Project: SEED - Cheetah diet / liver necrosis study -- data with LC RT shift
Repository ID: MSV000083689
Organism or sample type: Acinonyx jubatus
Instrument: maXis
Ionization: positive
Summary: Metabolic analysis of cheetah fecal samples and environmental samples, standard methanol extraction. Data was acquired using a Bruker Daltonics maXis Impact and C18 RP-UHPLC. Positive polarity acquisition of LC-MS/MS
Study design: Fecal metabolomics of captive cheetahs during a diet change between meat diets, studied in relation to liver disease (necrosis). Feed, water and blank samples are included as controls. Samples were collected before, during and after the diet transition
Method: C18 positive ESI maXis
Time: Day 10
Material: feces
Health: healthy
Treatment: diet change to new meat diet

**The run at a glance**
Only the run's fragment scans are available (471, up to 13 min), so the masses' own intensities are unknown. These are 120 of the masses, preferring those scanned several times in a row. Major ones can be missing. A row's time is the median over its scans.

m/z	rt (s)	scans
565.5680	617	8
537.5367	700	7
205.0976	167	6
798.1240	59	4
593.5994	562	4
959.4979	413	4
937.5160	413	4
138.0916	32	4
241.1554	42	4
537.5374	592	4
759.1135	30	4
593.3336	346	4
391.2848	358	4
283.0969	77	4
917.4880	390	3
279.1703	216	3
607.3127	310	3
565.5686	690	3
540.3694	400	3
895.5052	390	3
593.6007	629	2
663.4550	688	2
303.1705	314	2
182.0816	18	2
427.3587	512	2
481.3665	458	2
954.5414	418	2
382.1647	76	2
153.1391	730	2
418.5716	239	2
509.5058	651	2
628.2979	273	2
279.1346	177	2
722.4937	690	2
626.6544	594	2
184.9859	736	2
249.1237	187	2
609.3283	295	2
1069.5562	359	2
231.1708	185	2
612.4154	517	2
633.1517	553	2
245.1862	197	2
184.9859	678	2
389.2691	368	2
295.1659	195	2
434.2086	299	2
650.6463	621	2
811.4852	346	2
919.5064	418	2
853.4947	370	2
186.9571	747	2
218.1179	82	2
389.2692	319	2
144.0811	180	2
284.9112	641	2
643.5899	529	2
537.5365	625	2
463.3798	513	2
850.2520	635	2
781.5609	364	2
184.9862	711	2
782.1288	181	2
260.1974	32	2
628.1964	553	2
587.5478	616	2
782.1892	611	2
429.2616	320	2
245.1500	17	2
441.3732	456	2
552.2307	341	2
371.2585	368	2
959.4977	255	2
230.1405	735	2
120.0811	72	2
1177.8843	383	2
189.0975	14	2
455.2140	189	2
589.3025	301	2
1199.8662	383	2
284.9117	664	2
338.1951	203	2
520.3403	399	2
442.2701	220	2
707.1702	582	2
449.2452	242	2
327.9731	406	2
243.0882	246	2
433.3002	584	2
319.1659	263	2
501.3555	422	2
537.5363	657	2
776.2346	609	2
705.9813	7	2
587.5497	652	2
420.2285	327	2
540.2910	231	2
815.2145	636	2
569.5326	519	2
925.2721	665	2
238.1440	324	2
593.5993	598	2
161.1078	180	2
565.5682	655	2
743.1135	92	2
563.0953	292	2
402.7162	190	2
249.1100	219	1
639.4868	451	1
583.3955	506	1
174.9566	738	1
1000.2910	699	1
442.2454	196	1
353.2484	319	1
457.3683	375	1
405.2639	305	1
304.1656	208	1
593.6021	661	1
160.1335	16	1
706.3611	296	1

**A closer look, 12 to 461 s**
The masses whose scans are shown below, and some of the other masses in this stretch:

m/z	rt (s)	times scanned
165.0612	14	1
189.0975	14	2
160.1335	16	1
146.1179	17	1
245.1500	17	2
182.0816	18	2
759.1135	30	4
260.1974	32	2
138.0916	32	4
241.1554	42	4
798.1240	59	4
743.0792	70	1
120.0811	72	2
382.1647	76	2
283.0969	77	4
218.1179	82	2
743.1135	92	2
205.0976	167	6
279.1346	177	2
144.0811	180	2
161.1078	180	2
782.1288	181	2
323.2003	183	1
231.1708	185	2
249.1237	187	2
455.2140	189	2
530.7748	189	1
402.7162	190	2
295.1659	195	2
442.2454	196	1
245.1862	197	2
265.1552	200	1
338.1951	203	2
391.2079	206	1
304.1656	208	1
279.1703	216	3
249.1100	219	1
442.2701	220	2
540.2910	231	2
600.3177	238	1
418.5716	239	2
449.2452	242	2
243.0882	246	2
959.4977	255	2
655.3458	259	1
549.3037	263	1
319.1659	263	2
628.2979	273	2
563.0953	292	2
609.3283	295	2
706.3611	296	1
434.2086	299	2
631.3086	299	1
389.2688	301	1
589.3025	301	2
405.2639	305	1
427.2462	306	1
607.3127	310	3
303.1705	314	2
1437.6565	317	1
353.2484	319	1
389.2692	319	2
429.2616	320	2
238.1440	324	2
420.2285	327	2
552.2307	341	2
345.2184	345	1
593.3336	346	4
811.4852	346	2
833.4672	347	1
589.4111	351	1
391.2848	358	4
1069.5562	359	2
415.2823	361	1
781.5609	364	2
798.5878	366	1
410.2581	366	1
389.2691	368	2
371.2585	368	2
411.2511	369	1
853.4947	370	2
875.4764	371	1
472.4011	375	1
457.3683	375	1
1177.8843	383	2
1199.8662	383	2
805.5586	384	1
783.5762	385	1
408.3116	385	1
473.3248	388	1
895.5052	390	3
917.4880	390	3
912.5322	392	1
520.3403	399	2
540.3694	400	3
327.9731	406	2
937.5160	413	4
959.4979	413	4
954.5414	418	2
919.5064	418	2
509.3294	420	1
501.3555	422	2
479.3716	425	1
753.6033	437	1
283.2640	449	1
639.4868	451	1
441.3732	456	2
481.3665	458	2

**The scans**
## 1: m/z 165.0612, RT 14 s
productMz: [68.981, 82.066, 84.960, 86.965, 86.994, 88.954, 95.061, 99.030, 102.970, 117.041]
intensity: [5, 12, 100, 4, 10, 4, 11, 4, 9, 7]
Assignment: Not annotated.

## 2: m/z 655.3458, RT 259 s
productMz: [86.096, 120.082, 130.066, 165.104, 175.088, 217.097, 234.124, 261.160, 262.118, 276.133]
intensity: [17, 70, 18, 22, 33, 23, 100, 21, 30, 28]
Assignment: Likely formula C33H46N6O8 ([M+H]+, ion C33H47N6O8+). Confidence 0.88. Likely class: Carboxylic acids and derivatives. A better scan would help confirm this.
Assigned peaks: 262.118 C11H14N6O2+•; 261.160 C15H21N2O2+; 234.124 C12H16N3O2+; 217.097 C12H13N2O2+; 175.088 C10H11N2O+; 130.066 C9H8N+; 120.082 C8H10N+; 86.096 C5H12N+
Candidates for C33H46N6O8 [M+H]+, with the chance of each: CCC(C)C(NC(=O)C(NC(=O)C(CCC(N)=O)NC(=O)C(N)Cc1ccccc1)C(C)O)C(=O)NC(Cc1ccccc1)C(=O)O (in silico): 0.11; CC(C)CC(NC(=O)C(NC(=O)C(CCC(N)=O)NC(=O)C(N)Cc1ccccc1)C(C)O)C(=O)NC(Cc1ccccc1)C(=O)O (in silico): 0.07; other: 0.82

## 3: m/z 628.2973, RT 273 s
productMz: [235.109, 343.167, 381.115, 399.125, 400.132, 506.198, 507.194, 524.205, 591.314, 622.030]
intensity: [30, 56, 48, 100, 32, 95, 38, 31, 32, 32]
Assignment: The ion is C31H42N5O9+. A better scan would help confirm this.

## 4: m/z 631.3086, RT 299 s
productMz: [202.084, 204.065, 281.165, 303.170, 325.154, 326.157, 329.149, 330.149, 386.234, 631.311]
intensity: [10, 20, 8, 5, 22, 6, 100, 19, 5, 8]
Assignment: Best ion formula, uncertain: C33H44N4NaO7+. Confidence 0.51.
Assigned peaks: 631.311 C33H44N4NaO7+ precursor; 386.234 C23H32NO4+; 330.149 C22H20NO2+; 329.149 C16H22N2NaO4+; 325.154 C17H22N2NaO3+; 303.170 C15H24N2NaO3+; 281.165 C18H21N2O+; 202.084 C10H13NNaO2+
Candidates for C33H44N4O7 [M+Na]+, with the chance of each: CCC1=C(C)C(Cc2[nH]c(Cc3[nH]c(CC4NC(=O)C(C)=C4CCO)c(C)c3CCC(=O)O)c(CCC(=O)O)c2C)NC1=O: 0.25; other: 0.75

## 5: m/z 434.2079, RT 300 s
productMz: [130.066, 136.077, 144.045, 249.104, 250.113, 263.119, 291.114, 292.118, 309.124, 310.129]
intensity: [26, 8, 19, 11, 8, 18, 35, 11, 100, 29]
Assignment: Likely formula C25H27N3O4 ([M+H]+, ion C25H28N3O4+). A better scan would help confirm this. Confidence 0.74.
Assigned peaks: 309.124 C18H17N2O3+ (loss of C7H11NO); 291.114 C18H15N2O2+ (loss of C7H13NO2); 263.119 C17H15N2O+ (loss of C8H13NO3); 249.104 C16H13N2O+ (loss of C9H15NO3); 144.045 C9H6NO+; 136.077 C8H10NO+; 130.066 C9H8N+

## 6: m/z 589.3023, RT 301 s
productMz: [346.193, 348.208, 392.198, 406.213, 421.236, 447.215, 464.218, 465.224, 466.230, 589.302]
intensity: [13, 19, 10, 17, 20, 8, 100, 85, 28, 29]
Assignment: Likely formula C33H40N4O6 ([M+H]+, ion C33H41N4O6+). Confidence 0.87. Likely class: Tetrapyrroles and derivatives.
Assigned peaks: 589.302 C33H41N4O6+ precursor; 464.218 C26H30N3O5+ (loss of C7H11NO); 406.213 C24H28N3O3+ (loss of C9H13NO3); 392.198 C23H26N3O3+ (loss of C10H15NO3); 348.208 C22H26N3O+; 346.193 C22H24N3O+
Candidates for C33H40N4O6 [M+H]+, with the chance of each: CC=C1C(=CC2=NC(=Cc3[nH]c(CC4NC(=O)C(CC)=C4C)c(C)c3CCC(=O)O)C(CCC(=O)O)=C2C)NC(=O)C1C (in silico): 0.13; other: 0.87

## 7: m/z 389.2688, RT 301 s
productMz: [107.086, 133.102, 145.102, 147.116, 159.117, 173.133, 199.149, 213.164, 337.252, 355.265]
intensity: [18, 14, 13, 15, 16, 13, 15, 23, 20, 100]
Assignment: The ion is C24H37O4+. Confidence 1.00. Likely class: Steroids and steroid derivatives.
Assigned peaks: 213.164 C16H21+ (loss of C8H16O4); 199.149 C15H19+ (loss of C9H18O4); 173.133 C13H17+; 159.117 C12H15+; 147.116 C11H15+; 145.102 C11H13+; 133.102 C10H13+; 107.086 C8H11+

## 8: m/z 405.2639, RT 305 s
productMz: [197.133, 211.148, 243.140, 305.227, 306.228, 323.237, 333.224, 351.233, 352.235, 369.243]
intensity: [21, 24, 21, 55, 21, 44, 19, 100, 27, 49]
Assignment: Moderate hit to 3a-7,12-diketo-cholanic-acid, CC(CCC(=O)O)C1CCC2C3C(=O)CC4CC(O)CCC4(C)C3CC(=O)C12C; C24H36O5 as [M+H]+. The formula is firmer than the structure. Compound class: Lipids and lipid-like molecules > Steroids and steroid derivatives.
Assigned peaks: 369.243 C24H33O3+ (loss of 2 H2O); 351.233 C24H31O2+ (loss of 3 H2O); 323.237 C23H31O+; 305.227 C23H29+; 243.140 C16H19O2+ (loss of C8H18O3); 211.148 C16H19+ (loss of C8H18O5); 197.133 C15H17+

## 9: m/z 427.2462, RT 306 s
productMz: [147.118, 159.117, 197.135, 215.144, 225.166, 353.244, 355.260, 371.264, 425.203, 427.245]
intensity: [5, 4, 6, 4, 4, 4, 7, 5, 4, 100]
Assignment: Elutes with scan 8, and together they fit one molecule, C24H36O5, as [M+H]+ there and [M+Na]+ here. That would make the ion C24H36NaO5+.

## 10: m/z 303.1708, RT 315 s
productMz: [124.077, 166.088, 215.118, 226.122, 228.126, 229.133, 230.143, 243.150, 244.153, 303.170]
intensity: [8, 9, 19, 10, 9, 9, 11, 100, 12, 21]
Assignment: [M+H]+ of C17H22N2O3; a weak lead is CCC1=C(C)C(=O)NC1=Cc1[nH]c(C)c(CCC(=O)O)c1C or something close to it. Confidence 0.51. Likely class: Tetrapyrroles and derivatives.
Assigned peaks: 303.170 C17H23N2O3+ precursor; 243.150 C15H19N2O+ (loss of C2H4O2); 230.143 C14H18N2O+•; 215.118 C13H15N2O+ (loss of C4H8O2); 166.088 C9H12NO2+ (loss of C8H11NO)
Candidates for C17H22N2O3 [M+H]+, with the chance of each: CCC1=C(C)C(=O)NC1=Cc1[nH]c(C)c(CCC(=O)O)c1C: 0.10; CCC1=C(CC)C(=Cc2[nH]cc(CCC(=O)O)c2C)NC1=O: 0.04; CCC1=C(C)C(=O)NC1=Cc1cc(C)c(CCCC(=O)O)[nH]1: 0.03; other: 0.83

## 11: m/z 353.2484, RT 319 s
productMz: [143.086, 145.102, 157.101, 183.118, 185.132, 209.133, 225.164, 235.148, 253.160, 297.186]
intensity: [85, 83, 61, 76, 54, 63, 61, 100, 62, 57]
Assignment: The ion is C24H33O2+. Confidence 1.00. Likely class: Steroids and steroid derivatives.
Assigned peaks: 297.186 C20H25O2+ (loss of C4H8); 253.160 C18H21O+ (loss of C6H12O); 225.164 C17H21+ (loss of C7H12O2); 209.133 C16H17+ (loss of C8H16O2); 185.132 C14H17+ (loss of C10H16O2); 183.118 C14H15+ (loss of C10H18O2); 157.101 C12H13+ (loss of C12H20O2); 145.102 C11H13+; 143.086 C11H11+

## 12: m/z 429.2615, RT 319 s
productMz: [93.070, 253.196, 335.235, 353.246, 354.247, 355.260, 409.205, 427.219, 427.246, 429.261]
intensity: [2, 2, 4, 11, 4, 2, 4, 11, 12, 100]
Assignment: The ion is C24H38NaO5+.

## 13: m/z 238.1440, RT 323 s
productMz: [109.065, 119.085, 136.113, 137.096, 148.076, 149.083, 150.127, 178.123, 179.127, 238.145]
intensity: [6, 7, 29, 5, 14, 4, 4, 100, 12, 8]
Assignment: Likely formula C13H19NO3 ([M+H]+, ion C13H20NO3+). Confidence 0.88.
Assigned peaks: 238.145 C13H20NO3+ precursor; 178.123 C11H16NO+ (loss of C2H4O2); 148.076 C9H10NO+ (loss of C4H10O2); 137.096 C9H13O+ (loss of C4H7NO2); 136.113 C9H14N+ (loss of C4H6O3); 119.085 C9H11+ (loss of C4H9NO3); 109.065 C7H9O+ (loss of C6H11NO2)

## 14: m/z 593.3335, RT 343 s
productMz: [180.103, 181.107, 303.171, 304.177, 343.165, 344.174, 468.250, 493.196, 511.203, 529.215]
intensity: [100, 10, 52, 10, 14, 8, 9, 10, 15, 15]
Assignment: Tentatively Urobilinogen, CCC1=C(C)C(Cc2[nH]c(Cc3[nH]c(CC4NC(=O)C(C)=C4CC)c(C)c3CCC(=O)O)c(CCC(=O)O)c2C)NC1=O (C33H44N4O6, [M+H]+). Confidence 0.61. Likely class: Tetrapyrroles and derivatives.
Assigned peaks: 468.250 C26H34N3O5+ (loss of C7H11NO); 343.165 C19H23N2O4+; 303.171 C17H23N2O3+; 180.103 C10H14NO2+
Candidates for C33H44N4O6 [M+H]+, with the chance of each: Urobilinogen, CCC1=C(C)C(Cc2[nH]c(Cc3[nH]c(CC4NC(=O)C(C)=C4CC)c(C)c3CCC(=O)O)c(CCC(=O)O)c2C)NC1=O: 0.61; CCC1=C(C)C(Cc2[nH]c(Cc3[nH]c(CC4NC(=O)C(CC)=C4C)c(C)c3CCC(=O)O)c(CCC(=O)O)c2C)NC1=O: 0.06; other: 0.33

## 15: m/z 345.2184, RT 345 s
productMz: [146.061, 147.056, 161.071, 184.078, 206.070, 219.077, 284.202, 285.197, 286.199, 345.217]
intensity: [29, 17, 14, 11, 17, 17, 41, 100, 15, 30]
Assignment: Likely formula C20H28N2O3 ([M+H]+, ion C20H29N2O3+). Confidence 0.84.
Assigned peaks: 345.217 C20H29N2O3+ precursor; 285.197 C18H25N2O+ (loss of C2H4O2); 284.202 C19H26NO+ (loss of CH3NO2); 219.077 C11H11N2O3+ (loss of C9H18); 206.070 C10H10N2O3+•; 161.071 C9H9N2O+ (loss of C11H20O2); 147.056 C8H7N2O+ (loss of C12H22O2); 146.061 C9H8NO+ (loss of C11H21NO2)

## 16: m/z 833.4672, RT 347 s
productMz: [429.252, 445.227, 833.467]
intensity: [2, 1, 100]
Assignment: Best ion formula, uncertain: C43H70NaO14+. A better scan would help confirm this.

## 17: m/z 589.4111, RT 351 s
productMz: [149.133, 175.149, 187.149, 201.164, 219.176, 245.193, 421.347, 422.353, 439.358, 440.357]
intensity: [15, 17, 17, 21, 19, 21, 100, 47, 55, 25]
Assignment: Likely formula C35H56O7 ([M+H]+, ion C35H57O7+). A better scan would help confirm this. Confidence 0.72.
Assigned peaks: 439.358 C30H47O2+ (loss of C5H10O5); 421.347 C30H45O+ (loss of C5H12O6); 201.164 C15H21+; 187.149 C14H19+; 175.149 C13H19+; 149.133 C11H17+

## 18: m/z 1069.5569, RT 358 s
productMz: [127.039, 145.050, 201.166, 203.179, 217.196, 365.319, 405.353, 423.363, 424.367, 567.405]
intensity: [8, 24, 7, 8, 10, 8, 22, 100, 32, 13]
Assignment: [M+H]+ of C54H84O21; probably Soyasaponin bg, CC1=C(O)C(=O)CC(OC2CC(C)(C)CC3C4=CCC5C6(C)CCC(OC7OC(C(=O)O)C(O)C(O)C7OC7OC(CO)C(O)C(O)C7OC7OC(C)C(O)C(O)C7O)C(C)(CO)C6CCC5(C)C4(C)CCC23C)O1 or a near isomer. Confidence 0.72.
Assigned peaks: 423.363 C30H47O+; 405.353 C30H45+; 217.196 C16H25+; 203.179 C15H23+; 145.050 C6H9O4+; 127.039 C6H7O3+

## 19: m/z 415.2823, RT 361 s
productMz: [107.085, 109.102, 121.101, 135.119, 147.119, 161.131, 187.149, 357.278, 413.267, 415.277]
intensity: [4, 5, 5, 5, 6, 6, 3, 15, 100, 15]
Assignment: The ion is C24H40NaO4+. May be an in-source fragment.

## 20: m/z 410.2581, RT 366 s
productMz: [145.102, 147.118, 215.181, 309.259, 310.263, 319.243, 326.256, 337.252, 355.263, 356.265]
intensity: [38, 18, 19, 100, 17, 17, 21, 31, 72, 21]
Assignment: Small ions: 145.102 C11H13+.

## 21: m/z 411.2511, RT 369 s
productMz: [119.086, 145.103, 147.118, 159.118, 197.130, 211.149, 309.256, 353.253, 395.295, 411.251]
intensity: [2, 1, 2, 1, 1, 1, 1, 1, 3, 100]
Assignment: The ion is C24H36NaO4+. Confidence 0.95.
Assigned peaks: 411.251 C24H36NaO4+ precursor; 211.149 C16H19+; 159.118 C12H15+; 147.118 C11H15+; 119.086 C9H11+

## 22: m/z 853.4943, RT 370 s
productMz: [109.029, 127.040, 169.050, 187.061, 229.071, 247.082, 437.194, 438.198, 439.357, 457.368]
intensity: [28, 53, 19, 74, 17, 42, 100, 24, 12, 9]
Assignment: Likely formula C45H72O15 ([M+H]+, ion C45H73O15+). Confidence 0.94.
Assigned peaks: 457.368 C30H49O3+; 439.357 C30H47O2+; 247.082 C10H15O7+; 229.071 C10H13O6+; 187.061 C8H11O5+; 169.050 C8H9O4+; 127.040 C6H7O3+; 109.029 C6H5O2+

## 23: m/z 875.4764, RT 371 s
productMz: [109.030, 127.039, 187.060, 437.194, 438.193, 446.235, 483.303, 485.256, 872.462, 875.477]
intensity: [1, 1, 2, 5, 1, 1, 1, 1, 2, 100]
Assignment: Elutes with scan 22, and the two masses fit one molecule, C45H72O15, as [M+H]+ there and [M+Na]+ here. The ion is then C45H72NaO15+.
Assigned peaks: 875.477 C45H72NaO15+ precursor; 485.256 C28H37O7+; 437.194 C24H30NaO6+; 187.060 C8H11O5+; 127.039 C6H7O3+; 109.030 C6H5O2+

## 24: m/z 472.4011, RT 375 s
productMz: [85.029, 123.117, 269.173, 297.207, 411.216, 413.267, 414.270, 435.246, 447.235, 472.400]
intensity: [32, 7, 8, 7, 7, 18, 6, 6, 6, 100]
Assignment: Best ion formula, uncertain: C27H54NO5+. A better scan would help confirm this.

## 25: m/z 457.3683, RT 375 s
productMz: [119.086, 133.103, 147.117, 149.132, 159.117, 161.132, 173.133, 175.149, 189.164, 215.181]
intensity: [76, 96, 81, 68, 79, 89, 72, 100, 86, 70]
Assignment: Likely formula C30H48O3 ([M+H]+, ion C30H49O3+). Confidence 0.74. Likely class: Prenol lipids.
Assigned peaks: 189.164 C14H21+; 175.149 C13H19+; 173.133 C13H17+; 161.132 C12H17+; 159.117 C12H15+; 149.132 C11H17+; 147.117 C11H15+; 133.103 C10H13+; 119.086 C9H11+

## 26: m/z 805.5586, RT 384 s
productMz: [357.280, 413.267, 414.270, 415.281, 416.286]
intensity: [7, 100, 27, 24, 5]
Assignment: [M+Na]+ of C48H78O8; a weak lead is CC(CCC(=O)O)C1CCC2C3C(O)CC4CC(OC(=O)CCC(C)C5CCC6C7C(O)CC8CC(O)CCC8(C)C7CC(O)C56C)CCC4(C)C3CCC12C or something close to it. Another ion of the same compound would help confirm this. Confidence 0.51.
Assigned peaks: 413.267 C24H38NaO4+; 357.280 C24H37O2+

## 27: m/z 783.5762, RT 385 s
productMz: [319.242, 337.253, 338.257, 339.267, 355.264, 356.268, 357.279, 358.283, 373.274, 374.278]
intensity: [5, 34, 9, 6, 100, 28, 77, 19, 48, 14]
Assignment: Appears at about the same time as scan 26, and the two masses fit one molecule, C48H78O8, as [M+Na]+ there and [M+H]+ here. [M+H]+ of C48H78O8; a weak lead is CC(CCC(=O)O)C1CCC2C3C(O)CC4CC(OC(=O)CCC(C)C5CCC6C7C(O)CC8CC(O)CCC8(C)C7CC(O)C56C)CCC4(C)C3CCC12C or something close to it. Confidence 0.52.
Assigned peaks: 373.274 C24H37O3+; 357.279 C24H37O2+; 355.264 C24H35O2+; 337.253 C24H33O+; 319.242 C24H31+
Candidates for C48H78O8 [M+H]+, with the chance of each: CC(CCC(=O)O)C1CCC2C3C(O)CC4CC(OC(=O)CCC(C)C5CCC6C7C(O)CC8CC(O)CCC8(C)C7CC(O)C56C)CCC4(C)C3CCC12C: 0.38; CC(CCC(=O)OC1CCC2(C)C(C1)CC(O)C1C2CC(O)C2(C)C(C(C)CCC(=O)O)CCC12)C1CCC2C3CCC4CC(O)CCC4(C)C3CC(O)C12C: 0.10; CC(CCC(=O)OC1CCC2(C)C(C1)CC(O)C1C2CC(O)C2(C)C(C(C)CCC(=O)O)CCC12)C1CCC2C3C(O)CC4CC(O)CCC4(C)C3CCC12C: 0.07; other: 0.45

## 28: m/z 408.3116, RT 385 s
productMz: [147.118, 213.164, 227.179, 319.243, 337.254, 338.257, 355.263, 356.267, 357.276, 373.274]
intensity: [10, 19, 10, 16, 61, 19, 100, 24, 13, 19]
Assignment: [M+NH4]+ of C24H38O4; a weak lead is 7alpha-hydroxy-3-oxo-5beta-cholan-24-oate, CC(CCC(=O)O)C1CCC2C3C(O)CC4CC(=O)CCC4(C)C3CCC12C or something close to it. Confidence 0.68. Likely class: Steroids and steroid derivatives.
Assigned peaks: 373.274 C24H37O3+ (loss of H2O + NH3); 355.263 C24H35O2+ (loss of 2 H2O + NH3); 337.254 C24H33O+; 319.243 C24H31+; 213.164 C16H21+; 147.118 C11H15+
Candidates for C24H38O4 [M+NH4]+, with the chance of each: 7alpha-hydroxy-3-oxo-5beta-cholan-24-oate, CC(CCC(=O)O)C1CCC2C3C(O)CC4CC(=O)CCC4(C)C3CCC12C: 0.41; 12alpha-hydroxy-3-oxo-5beta-cholan-24-oate, CC(CCC(=O)O)C1CCC2C3CCC4CC(=O)CCC4(C)C3CC(O)C12C: 0.24; 3beta-Hydroxy-11-oxo-5beta-cholan-24-oic Acid, CC(CCC(=O)O)C1CCC2C3CCC4CC(O)CCC4(C)C3C(=O)CC12C: 0.06; CC(CCC(=O)O)C1CCC2C3CC(=O)C4CC(O)CCC4(C)C3CCC12C: 0.05; other: 0.24

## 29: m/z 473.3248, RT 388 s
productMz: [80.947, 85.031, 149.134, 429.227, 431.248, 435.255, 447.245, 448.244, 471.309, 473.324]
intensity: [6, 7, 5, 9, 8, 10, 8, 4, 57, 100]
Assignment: The ion is C27H46NaO5+. A better scan would help confirm this.

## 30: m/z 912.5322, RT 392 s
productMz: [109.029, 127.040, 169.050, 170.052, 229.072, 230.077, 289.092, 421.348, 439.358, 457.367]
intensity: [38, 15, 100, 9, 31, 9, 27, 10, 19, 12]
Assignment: Likely formula C47H74O16 ([M+NH4]+, ion C47H78NO16+). Confidence 0.81.
Assigned peaks: 457.367 C30H49O3+; 439.358 C30H47O2+; 421.348 C30H45O+; 289.092 C12H17O8+; 229.072 C10H13O6+; 169.050 C8H9O4+; 127.040 C6H7O3+; 109.029 C6H5O2+

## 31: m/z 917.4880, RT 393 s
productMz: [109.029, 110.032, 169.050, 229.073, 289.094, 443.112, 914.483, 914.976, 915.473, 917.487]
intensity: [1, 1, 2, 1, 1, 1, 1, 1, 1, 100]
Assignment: Appears at about the same time as scan 30, and the two masses fit one molecule, C47H74O16, as [M+NH4]+ there and [M+Na]+ here. That would make the ion C47H74NaO16+.

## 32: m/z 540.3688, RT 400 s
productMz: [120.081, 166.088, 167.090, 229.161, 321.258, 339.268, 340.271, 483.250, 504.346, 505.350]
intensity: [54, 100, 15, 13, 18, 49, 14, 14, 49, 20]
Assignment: [M+H]+ of C33H49NO5; probably Phe-DCA, CC(CCC(=O)NC(Cc1ccccc1)C(=O)O)C1CCC2C3CCC4CC(O)CCC4(C)C3CC(O)C12C or a near isomer. Confidence 0.88. Likely class: Steroids and steroid derivatives. A better scan would help confirm this.
Assigned peaks: 339.268 C24H35O+; 321.258 C24H33+; 166.088 C9H12NO2+; 120.081 C8H10N+
Candidates for C33H49NO5 [M+H]+, with the chance of each: Phe-DCA, CC(CCC(=O)NC(Cc1ccccc1)C(=O)O)C1CCC2C3CCC4CC(O)CCC4(C)C3CC(O)C12C: 0.33; Phenylalanine conjugated chenodeoxycholic acid, CC(CCC(=O)NC(Cc1ccccc1)C(=O)O)C1CCC2C3C(O)CC4CC(O)CCC4(C)C3CCC12C: 0.08; other: 0.59

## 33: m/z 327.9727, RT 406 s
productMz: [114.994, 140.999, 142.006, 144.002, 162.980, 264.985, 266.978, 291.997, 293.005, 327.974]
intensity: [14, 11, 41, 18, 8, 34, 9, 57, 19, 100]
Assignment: Likely formula C9H5Cl2F6NO ([M+H]+, ion C9H6Cl2F6NO+). Confidence 0.86.
Assigned peaks: 327.974 C9H6Cl2F6NO+ precursor; 293.005 C9H6ClF6NO+•; 291.997 C9H5ClF6NO+ (loss of HCl); 264.985 C8H4ClF6O+ (loss of CH2ClN); 142.006 C6H5ClNO+ (loss of C3HClF6); 114.994 C5H4ClO+
Candidates for C9H5Cl2F6NO [M+H]+, with the chance of each: 2,5-dichloro-4-(1,1,2,3,3,3-hexafluoropropoxy)aniline, Nc1cc(Cl)c(OC(F)(F)C(F)C(F)(F)F)cc1Cl: 0.48; Nc1c(Cl)cc(OC(F)(F)C(F)C(F)(F)F)cc1Cl (in silico): 0.03; other: 0.49

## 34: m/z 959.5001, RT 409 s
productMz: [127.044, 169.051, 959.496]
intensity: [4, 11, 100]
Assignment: The ion is C49H76NaO17+. Another ion of the same compound would help confirm this.

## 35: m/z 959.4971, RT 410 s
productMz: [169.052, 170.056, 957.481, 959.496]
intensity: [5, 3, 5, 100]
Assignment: The ion is C49H76NaO17+. Another ion of the same compound would help confirm this.

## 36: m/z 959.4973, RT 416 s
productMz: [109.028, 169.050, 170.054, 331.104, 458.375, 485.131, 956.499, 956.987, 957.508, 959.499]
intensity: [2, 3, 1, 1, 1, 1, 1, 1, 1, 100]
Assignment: Likely formula C49H76O17 ([M+Na]+, ion C49H76NaO17+). Confidence 0.82. Likely class: Prenol lipids. Another ion of the same compound would help confirm this.
Assigned peaks: 959.499 C49H76NaO17+ precursor; 331.104 C14H19O9+; 169.050 C8H9O4+; 109.028 C6H5O2+

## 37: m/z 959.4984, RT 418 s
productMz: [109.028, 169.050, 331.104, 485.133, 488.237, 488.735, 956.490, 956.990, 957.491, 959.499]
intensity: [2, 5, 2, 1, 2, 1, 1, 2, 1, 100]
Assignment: Likely formula C49H76O17 ([M+Na]+, ion C49H76NaO17+). Confidence 0.82. Likely class: Prenol lipids. Another ion of the same compound would help confirm this.
Assigned peaks: 959.499 C49H76NaO17+ precursor; 488.237 C34H32O3+•; 331.104 C14H19O9+; 169.050 C8H9O4+; 109.028 C6H5O2+

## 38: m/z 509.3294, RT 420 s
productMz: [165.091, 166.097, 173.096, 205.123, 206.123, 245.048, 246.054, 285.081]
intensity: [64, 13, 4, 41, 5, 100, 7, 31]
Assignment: Likely formula C29H48O5S ([M+H]+, ion C29H49O5S+). Confidence 0.88.
Assigned peaks: 285.081 C13H17O5S+; 245.048 C10H13O5S+; 205.123 C13H17O2+; 165.091 C10H13O2+
Candidates for C29H48O5S [M+H]+, with the chance of each: Cc1c(C)c2c(c(C)c1OS(=O)(=O)O)CCC(C)(C=CCC(C)CCCC(C)CCCC(C)C)O2 (in silico): 0.10; other: 0.90

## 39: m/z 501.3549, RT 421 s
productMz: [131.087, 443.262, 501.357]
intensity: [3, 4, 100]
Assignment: Best ion formula, uncertain: C29H50NaO5+. A better scan would help confirm this.

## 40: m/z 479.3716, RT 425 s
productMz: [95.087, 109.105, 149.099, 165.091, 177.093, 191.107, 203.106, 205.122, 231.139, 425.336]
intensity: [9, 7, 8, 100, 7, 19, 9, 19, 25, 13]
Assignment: Best ion formula, uncertain: C29H51O5+. Another ion of the same compound would help confirm this. Confidence 0.75.
Assigned peaks: 231.139 C15H19O2+; 205.122 C13H17O2+; 191.107 C12H15O2+; 165.091 C10H13O2+; 95.087 C7H11+

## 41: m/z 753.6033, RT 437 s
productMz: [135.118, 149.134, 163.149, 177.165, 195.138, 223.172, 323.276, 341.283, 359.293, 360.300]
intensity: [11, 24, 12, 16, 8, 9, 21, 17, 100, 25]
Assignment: Best ion formula, uncertain: C48H81O6+. Another ion of the same compound would help confirm this.

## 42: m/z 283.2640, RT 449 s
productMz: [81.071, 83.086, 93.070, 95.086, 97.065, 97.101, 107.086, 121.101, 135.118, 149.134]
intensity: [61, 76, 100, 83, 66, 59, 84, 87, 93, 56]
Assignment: Likely formula C18H34O2 ([M+H]+, ion C18H35O2+). Confidence 0.86. Likely class: Fatty Acyls.
Assigned peaks: 149.134 C11H17+; 135.118 C10H15+; 121.101 C9H13+; 107.086 C8H11+; 97.101 C7H13+ (loss of C11H22O2); 97.065 C6H9O+ (loss of C12H26O); 95.086 C7H11+ (loss of C11H24O2); 93.070 C7H9+; 83.086 C6H11+; 81.071 C6H9+

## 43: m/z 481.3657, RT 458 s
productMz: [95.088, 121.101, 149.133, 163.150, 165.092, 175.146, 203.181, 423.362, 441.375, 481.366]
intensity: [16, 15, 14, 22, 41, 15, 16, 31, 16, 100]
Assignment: Likely formula C30H50O3 ([M+Na]+, ion C30H50NaO3+). A better scan would help confirm this. Confidence 0.78.
Assigned peaks: 481.366 C30H50NaO3+ precursor; 441.375 C30H49O2+ (loss of HNaO); 203.181 C15H23+; 165.092 C10H13O2+; 149.133 C11H17+; 121.101 C9H13+

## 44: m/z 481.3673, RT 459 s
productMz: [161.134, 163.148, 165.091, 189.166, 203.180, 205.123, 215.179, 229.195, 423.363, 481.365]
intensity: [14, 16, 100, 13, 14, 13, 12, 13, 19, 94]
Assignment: Best ion formula, uncertain: C30H50NaO3+. A better scan would help confirm this. Confidence 0.75.
Assigned peaks: 481.365 C30H50NaO3+ precursor; 229.195 C17H25+; 205.123 C13H17O2+; 203.180 C15H23+; 165.091 C10H13O2+; 163.148 C12H19+

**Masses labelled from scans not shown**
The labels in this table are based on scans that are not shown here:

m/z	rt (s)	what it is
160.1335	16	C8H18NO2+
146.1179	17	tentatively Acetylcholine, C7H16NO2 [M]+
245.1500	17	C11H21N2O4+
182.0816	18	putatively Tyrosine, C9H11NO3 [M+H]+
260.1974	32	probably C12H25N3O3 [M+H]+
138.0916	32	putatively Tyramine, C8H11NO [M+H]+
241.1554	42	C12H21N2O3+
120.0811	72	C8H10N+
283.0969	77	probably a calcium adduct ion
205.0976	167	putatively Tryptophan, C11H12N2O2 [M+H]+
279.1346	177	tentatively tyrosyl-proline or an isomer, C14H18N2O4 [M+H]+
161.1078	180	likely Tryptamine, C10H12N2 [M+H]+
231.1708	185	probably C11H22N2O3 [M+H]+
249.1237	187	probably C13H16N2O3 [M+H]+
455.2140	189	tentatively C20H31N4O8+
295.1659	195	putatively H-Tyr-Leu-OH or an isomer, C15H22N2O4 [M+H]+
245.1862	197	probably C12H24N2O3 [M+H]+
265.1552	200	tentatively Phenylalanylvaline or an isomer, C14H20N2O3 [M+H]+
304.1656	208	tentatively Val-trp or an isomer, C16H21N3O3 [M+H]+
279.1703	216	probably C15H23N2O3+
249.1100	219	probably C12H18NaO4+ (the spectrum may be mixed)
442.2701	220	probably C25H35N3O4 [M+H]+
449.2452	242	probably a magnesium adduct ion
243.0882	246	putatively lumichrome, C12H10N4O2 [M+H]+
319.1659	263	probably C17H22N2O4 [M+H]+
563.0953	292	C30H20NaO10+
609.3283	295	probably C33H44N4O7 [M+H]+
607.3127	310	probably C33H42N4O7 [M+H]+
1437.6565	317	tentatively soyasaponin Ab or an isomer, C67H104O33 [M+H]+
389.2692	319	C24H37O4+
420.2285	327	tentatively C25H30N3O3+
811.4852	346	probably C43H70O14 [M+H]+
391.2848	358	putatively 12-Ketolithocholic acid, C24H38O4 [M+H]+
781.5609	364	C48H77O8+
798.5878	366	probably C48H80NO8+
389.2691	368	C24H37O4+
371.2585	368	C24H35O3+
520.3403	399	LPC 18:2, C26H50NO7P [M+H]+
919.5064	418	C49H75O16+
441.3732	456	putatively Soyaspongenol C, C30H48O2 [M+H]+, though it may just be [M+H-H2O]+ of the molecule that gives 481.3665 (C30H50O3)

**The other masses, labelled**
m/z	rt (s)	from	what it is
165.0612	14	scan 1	no label
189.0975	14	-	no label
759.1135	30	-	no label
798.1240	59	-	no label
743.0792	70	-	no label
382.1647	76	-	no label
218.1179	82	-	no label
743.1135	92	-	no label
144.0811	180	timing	probably [M+H-NH3]+ of the molecule that gives 161.1078 (likely Tryptamine)
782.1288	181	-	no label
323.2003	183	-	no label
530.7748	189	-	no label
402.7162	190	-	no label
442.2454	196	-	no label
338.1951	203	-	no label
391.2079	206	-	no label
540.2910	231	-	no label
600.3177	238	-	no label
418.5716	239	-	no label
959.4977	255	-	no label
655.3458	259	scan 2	probably C33H46N6O8 [M+H]+
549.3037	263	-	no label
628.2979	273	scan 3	probably C31H42N5O9+
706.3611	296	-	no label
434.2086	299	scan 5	probably C25H27N3O4 [M+H]+
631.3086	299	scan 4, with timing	probably [M+Na]+ of the molecule that gives 609.3283 (C33H44N4O7)
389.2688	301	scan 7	C24H37O4+
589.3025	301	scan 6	probably C33H40N4O6 [M+H]+
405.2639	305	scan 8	tentatively 3a-7,12-diketo-cholanic-acid or an isomer, C24H36O5 [M+H]+
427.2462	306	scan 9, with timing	probably [M+Na]+ of the molecule that gives 405.2639 (tentatively 3a-7,12-diketo-cholanic-acid or an isomer)
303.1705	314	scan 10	tentatively CCC1=C(C)C(=O)NC1=Cc1[nH]c(C)c(CCC(=O)O)c1C or an isomer, C17H22N2O3 [M+H]+
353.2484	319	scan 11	C24H33O2+
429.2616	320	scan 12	probably C24H38NaO5+
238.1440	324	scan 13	probably C13H19NO3 [M+H]+
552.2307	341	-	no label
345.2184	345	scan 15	probably C20H28N2O3 [M+H]+
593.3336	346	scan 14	tentatively Urobilinogen, C33H44N4O6 [M+H]+
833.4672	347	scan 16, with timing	probably [M+Na]+ of the molecule that gives 811.4852 (C43H70O14)
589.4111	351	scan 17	probably C35H56O7 [M+H]+
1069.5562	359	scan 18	likely Soyasaponin bg or an isomer, C54H84O21 [M+H]+
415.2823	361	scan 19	probably C24H40NaO4+
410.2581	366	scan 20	no label
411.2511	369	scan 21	C24H36NaO4+
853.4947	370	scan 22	probably C45H72O15 [M+H]+
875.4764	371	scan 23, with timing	probably [M+Na]+ of the molecule that gives 853.4947 (C45H72O15)
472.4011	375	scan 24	tentatively C27H54NO5+
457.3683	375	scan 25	probably C30H48O3 [M+H]+
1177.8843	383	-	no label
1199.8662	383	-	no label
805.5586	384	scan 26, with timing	probably [M+Na]+ of the molecule that gives 783.5762 (C48H78O8)
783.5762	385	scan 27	tentatively CC(CCC(=O)O)C1CCC2C3C(O)CC4CC(OC(=O)CCC(C)C5CCC6C7C(O)CC8CC(O)CCC8(C)C7CC(O)C56C)CCC4(C)C3CCC12C or an isomer, C48H78O8 [M+H]+
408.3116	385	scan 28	tentatively 7alpha-hydroxy-3-oxo-5beta-cholan-24-oate or an isomer, C24H38O4 [M+NH4]+
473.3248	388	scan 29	probably C27H46NaO5+
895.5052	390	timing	probably [M+H]+ of the molecule that gives 912.5322 (C47H74O16)
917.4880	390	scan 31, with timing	probably [M+Na]+ of the molecule that gives 912.5322 (C47H74O16)
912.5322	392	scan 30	probably C47H74O16 [M+NH4]+
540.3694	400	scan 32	likely Phe-DCA or an isomer, C33H49NO5 [M+H]+
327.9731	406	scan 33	probably C9H5Cl2F6NO [M+H]+
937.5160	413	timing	probably [M+H]+ of the molecule that gives 959.4979 (C49H76O17)
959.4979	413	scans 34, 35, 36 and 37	probably C49H76O17 [M+Na]+
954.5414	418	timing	probably [M+NH4]+ of the molecule that gives 959.4979 (C49H76O17)
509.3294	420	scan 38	probably C29H48O5S [M+H]+
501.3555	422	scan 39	tentatively C29H50NaO5+
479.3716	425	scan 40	tentatively C29H51O5+
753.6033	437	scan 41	tentatively C48H81O6+
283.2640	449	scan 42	probably C18H34O2 [M+H]+
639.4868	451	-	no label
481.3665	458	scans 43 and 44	probably C30H50O3 [M+Na]+

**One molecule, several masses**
- At 180 s, 2 masses probably come from one molecule, likely Tryptamine (C10H12N2): 161.1078 [M+H]+ and 144.0811 [M+H-NH3]+.
- At 295 s, 2 masses probably come from one molecule, C33H44N4O7: 609.3283 [M+H]+ and 631.3086 [M+Na]+.
- At 305 s, 2 masses probably come from one molecule, tentatively 3a-7,12-diketo-cholanic-acid or an isomer (C24H36O5): 405.2639 [M+H]+ and 427.2462 [M+Na]+.
- At 346 s, 2 masses probably come from one molecule, C43H70O14: 811.4852 [M+H]+ and 833.4672 [M+Na]+.
- At 370 s, 2 masses probably come from one molecule, C45H72O15: 853.4947 [M+H]+ and 875.4764 [M+Na]+.
- At 385 s, 2 masses probably come from one molecule, tentatively CC(CCC(=O)O)C1CCC2C3C(O)CC4CC(OC(=O)CCC(C)C5CCC6C7C(O)CC8CC(O)CCC8(C)C7CC(O)C56C)CCC4(C)C3CCC12C or an isomer (C48H78O8): 783.5762 [M+H]+ and 805.5586 [M+Na]+.
- At 392 s, 3 masses probably come from one molecule, C47H74O16: 912.5322 [M+NH4]+, 895.5052 [M+H]+ and 917.4880 [M+Na]+.
- At 413 s, 3 masses probably come from one molecule, C49H76O17: 959.4979 [M+Na]+, 937.5160 [M+H]+ and 954.5414 [M+NH4]+.